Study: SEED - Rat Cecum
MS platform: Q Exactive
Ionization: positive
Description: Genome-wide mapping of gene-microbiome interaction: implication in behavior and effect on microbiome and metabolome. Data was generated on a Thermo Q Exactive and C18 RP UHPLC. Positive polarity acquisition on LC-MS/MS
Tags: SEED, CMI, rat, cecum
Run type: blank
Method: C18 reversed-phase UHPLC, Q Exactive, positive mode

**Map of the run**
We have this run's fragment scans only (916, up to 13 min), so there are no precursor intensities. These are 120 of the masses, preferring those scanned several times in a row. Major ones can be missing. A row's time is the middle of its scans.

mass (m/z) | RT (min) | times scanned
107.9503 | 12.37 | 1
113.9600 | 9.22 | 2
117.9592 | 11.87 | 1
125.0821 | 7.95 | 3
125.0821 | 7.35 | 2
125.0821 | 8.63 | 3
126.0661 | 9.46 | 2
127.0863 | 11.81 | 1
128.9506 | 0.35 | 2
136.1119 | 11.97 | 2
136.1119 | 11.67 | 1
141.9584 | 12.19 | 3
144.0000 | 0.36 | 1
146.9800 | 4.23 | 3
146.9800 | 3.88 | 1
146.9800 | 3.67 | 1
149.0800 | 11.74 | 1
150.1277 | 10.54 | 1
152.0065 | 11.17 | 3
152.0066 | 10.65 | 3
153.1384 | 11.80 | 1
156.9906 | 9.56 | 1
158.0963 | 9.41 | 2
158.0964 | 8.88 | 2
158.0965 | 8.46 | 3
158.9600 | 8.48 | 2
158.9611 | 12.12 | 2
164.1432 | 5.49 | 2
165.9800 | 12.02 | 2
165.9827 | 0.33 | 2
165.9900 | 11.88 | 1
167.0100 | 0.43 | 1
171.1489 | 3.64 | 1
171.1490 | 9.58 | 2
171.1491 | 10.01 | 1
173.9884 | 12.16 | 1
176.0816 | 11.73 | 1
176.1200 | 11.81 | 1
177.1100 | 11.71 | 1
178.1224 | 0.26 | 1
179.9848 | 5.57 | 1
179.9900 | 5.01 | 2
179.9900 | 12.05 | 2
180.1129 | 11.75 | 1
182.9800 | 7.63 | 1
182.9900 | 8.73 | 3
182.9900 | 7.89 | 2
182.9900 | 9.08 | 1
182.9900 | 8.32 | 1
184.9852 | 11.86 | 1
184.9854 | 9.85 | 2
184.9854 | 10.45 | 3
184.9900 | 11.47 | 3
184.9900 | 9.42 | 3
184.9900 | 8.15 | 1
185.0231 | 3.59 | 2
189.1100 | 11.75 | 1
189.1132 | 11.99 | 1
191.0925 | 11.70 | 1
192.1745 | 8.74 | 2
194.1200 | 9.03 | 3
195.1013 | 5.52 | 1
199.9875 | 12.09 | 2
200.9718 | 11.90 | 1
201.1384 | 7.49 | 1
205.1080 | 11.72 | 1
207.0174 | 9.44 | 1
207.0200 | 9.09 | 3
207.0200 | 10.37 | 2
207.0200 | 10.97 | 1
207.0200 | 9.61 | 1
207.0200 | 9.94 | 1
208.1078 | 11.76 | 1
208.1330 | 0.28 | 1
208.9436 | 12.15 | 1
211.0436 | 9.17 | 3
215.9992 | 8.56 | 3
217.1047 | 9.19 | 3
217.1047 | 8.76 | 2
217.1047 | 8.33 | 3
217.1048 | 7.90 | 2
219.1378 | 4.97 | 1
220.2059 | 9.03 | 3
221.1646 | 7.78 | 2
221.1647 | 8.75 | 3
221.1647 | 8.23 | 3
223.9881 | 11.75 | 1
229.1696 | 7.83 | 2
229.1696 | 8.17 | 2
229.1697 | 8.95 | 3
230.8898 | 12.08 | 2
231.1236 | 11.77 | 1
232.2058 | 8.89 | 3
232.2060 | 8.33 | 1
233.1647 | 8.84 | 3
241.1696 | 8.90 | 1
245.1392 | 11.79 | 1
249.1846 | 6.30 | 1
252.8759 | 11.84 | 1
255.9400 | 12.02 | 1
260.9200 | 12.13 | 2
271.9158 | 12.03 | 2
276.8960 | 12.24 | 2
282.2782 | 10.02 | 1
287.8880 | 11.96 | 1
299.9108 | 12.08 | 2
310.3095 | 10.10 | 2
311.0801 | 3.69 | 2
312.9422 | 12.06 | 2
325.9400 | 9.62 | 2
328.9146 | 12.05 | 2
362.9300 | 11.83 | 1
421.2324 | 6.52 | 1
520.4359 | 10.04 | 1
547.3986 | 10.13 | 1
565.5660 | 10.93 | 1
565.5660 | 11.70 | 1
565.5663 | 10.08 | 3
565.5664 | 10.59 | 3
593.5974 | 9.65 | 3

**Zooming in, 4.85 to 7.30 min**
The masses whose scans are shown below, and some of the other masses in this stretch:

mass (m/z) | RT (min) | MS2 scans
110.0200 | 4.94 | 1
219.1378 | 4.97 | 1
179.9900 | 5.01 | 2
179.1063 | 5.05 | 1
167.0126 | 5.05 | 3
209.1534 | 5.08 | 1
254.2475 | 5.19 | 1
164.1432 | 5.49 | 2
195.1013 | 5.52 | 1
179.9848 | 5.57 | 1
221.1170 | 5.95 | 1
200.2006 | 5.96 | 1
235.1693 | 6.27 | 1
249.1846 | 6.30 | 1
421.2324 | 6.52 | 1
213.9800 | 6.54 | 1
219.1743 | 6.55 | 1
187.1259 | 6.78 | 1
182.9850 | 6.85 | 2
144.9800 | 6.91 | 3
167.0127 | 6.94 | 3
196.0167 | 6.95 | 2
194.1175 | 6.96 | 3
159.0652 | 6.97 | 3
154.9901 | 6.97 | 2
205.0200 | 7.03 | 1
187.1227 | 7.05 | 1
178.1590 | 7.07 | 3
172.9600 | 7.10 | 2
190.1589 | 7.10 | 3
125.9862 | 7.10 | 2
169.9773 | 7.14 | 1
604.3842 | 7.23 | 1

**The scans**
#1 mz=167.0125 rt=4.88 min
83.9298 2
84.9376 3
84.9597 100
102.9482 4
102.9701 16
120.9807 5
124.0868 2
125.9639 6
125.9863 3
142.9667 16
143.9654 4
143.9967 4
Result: Likely inorganic or metal-containing ion. (p = 0.80)

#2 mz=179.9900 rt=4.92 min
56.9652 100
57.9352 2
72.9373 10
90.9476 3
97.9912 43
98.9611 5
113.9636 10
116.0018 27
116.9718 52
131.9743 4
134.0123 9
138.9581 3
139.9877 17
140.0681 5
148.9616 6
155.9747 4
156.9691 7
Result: Likely inorganic or metal-containing ion. (p = 0.80)

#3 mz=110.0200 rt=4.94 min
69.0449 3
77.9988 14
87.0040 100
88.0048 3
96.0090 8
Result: Likely inorganic or metal-containing ion. A better scan would help confirm this. (p = 0.90)

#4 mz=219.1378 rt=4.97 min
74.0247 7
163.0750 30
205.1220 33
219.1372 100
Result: C14H19O2+; most likely C14H18O2 as [M+H]+. No structure assigned. (p = 0.71).
Assigned peaks: 219.1372 precursor; 205.1220 C13H17O2+ (loss of CH2); 163.0750 C10H11O2+ (loss of C4H8)

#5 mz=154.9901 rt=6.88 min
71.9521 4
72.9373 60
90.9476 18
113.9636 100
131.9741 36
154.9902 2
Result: Likely inorganic or metal-containing ion. (p = 0.80)

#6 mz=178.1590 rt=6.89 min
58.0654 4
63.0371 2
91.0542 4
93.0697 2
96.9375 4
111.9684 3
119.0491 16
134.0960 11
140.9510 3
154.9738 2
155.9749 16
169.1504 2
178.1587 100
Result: Best ion formula, uncertain: C12H20N+.

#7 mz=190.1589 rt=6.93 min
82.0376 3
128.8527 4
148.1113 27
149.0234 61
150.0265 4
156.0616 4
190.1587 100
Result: The ion is C13H20N+. A better scan would help confirm this.

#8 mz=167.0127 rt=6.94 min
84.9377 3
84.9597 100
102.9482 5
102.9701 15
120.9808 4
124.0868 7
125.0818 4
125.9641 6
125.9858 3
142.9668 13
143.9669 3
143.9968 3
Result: Likely inorganic or metal-containing ion. (p = 0.80)

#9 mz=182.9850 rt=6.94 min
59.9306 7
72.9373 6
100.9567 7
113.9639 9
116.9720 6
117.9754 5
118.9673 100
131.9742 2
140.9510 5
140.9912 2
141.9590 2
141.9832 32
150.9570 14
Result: Likely inorganic or metal-containing ion. (p = 0.80)

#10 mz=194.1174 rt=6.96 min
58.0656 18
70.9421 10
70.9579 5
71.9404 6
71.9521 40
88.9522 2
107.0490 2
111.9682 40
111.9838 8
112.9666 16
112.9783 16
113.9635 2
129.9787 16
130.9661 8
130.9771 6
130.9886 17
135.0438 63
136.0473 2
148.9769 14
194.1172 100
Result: C11H16NO2+; most likely C11H16NO2 as [M]+. No structure assigned.

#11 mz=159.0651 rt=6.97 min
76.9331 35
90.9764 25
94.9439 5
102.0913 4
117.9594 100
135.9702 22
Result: Likely inorganic or metal-containing ion. (p = 0.80)

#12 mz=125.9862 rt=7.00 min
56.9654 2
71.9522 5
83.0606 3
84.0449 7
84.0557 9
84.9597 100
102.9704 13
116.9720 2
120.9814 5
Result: Likely calcium adduct ion: CaC3H4NO2+. (p = 0.65)

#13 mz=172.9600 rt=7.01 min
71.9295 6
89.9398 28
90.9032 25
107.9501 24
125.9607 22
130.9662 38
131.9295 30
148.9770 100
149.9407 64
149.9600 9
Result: Likely inorganic or metal-containing ion. (p = 0.80)

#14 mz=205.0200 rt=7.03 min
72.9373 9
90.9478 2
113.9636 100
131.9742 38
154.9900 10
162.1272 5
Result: Likely inorganic or metal-containing ion. (p = 0.80)

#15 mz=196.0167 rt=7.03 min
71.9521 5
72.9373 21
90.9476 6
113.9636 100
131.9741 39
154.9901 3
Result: Likely inorganic or metal-containing ion. (p = 0.80)

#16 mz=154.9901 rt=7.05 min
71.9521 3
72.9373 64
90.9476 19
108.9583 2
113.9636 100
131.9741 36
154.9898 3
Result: Likely inorganic or metal-containing ion. (p = 0.80)

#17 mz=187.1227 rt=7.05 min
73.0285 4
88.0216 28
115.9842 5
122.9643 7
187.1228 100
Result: The ion is C12H15N2+. A better scan would help confirm this.

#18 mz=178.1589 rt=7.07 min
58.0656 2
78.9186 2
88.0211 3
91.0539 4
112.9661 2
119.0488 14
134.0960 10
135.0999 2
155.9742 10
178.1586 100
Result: Best ion formula, uncertain: C12H20N+.

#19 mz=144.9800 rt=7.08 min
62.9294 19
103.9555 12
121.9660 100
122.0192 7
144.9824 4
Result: Likely inorganic or metal-containing ion. A better scan would help confirm this. (p = 0.78)

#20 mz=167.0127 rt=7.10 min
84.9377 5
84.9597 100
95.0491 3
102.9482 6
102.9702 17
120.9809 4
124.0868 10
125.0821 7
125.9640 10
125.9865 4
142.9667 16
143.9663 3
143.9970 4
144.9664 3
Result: Likely inorganic or metal-containing ion. (p = 0.80)

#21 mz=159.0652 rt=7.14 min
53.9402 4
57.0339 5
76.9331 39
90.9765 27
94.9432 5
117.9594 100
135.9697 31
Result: Likely inorganic or metal-containing ion. (p = 0.80)

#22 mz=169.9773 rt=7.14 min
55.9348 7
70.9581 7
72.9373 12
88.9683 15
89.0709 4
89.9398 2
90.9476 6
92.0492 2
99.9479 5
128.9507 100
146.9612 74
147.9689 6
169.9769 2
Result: Likely inorganic or metal-containing ion. (p = 0.80)

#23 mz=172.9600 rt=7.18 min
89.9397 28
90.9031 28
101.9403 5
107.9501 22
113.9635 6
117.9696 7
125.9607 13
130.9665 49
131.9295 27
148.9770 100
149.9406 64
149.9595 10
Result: Likely inorganic or metal-containing ion. (p = 0.80)

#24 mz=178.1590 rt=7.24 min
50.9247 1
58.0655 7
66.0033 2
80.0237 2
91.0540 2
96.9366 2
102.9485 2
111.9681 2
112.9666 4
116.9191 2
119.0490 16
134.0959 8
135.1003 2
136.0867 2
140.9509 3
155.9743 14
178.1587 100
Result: Best ion formula, uncertain: C12H20N+.

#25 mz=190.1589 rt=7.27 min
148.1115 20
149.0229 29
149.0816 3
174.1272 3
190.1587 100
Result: The ion is C13H20N+.

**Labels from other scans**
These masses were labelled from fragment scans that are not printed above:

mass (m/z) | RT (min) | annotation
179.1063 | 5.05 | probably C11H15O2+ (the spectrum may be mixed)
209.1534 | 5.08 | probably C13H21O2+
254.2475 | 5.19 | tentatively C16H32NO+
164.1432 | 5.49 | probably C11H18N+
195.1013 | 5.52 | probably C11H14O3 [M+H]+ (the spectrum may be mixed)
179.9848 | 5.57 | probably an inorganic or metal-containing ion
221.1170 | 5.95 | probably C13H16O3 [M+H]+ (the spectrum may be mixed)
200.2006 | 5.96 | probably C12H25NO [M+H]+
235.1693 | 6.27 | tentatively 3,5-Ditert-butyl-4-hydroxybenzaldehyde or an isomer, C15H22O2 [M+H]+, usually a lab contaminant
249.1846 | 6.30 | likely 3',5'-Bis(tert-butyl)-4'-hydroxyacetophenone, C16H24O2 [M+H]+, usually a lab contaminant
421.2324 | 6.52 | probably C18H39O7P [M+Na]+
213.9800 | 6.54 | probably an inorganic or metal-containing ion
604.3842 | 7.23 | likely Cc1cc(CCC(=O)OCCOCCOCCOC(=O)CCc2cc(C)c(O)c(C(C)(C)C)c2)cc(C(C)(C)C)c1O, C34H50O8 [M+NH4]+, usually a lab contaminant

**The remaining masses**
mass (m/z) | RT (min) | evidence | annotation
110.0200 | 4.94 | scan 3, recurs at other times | probably an inorganic or metal-containing ion (perhaps background, or a peak's tail)
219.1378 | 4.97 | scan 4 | probably C14H18O2 [M+H]+
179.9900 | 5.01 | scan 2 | probably an inorganic or metal-containing ion
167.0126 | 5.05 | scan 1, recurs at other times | probably an inorganic or metal-containing ion (perhaps background, or a peak's tail)
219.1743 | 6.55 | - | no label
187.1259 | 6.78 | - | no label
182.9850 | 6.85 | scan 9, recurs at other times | probably an inorganic or metal-containing ion (perhaps background, or a peak's tail)
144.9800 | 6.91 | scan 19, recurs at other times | probably an inorganic or metal-containing ion (perhaps background, or a peak's tail)
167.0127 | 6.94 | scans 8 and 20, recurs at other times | probably an inorganic or metal-containing ion (perhaps background, or a peak's tail)
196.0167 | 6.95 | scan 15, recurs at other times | probably an inorganic or metal-containing ion (perhaps background, or a peak's tail)
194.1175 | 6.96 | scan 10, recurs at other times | probably C11H16NO2 [M]+ (perhaps background, or a peak's tail)
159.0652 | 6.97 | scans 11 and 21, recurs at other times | probably an inorganic or metal-containing ion (perhaps background, or a peak's tail)
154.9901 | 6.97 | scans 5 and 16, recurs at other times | probably an inorganic or metal-containing ion (perhaps background, or a peak's tail)
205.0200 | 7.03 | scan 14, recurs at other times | probably an inorganic or metal-containing ion (perhaps background, or a peak's tail)
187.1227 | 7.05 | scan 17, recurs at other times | probably C12H15N2+ (perhaps background, or a peak's tail)
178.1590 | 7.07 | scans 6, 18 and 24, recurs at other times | tentatively C12H20N+ (perhaps background, or a peak's tail)
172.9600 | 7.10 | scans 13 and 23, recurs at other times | probably an inorganic or metal-containing ion (perhaps background, or a peak's tail)
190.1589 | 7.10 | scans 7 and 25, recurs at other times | probably C13H20N+ (perhaps background, or a peak's tail)
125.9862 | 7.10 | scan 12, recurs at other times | probably a calcium adduct ion (perhaps background, or a peak's tail)
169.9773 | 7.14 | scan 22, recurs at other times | probably an inorganic or metal-containing ion (perhaps background, or a peak's tail)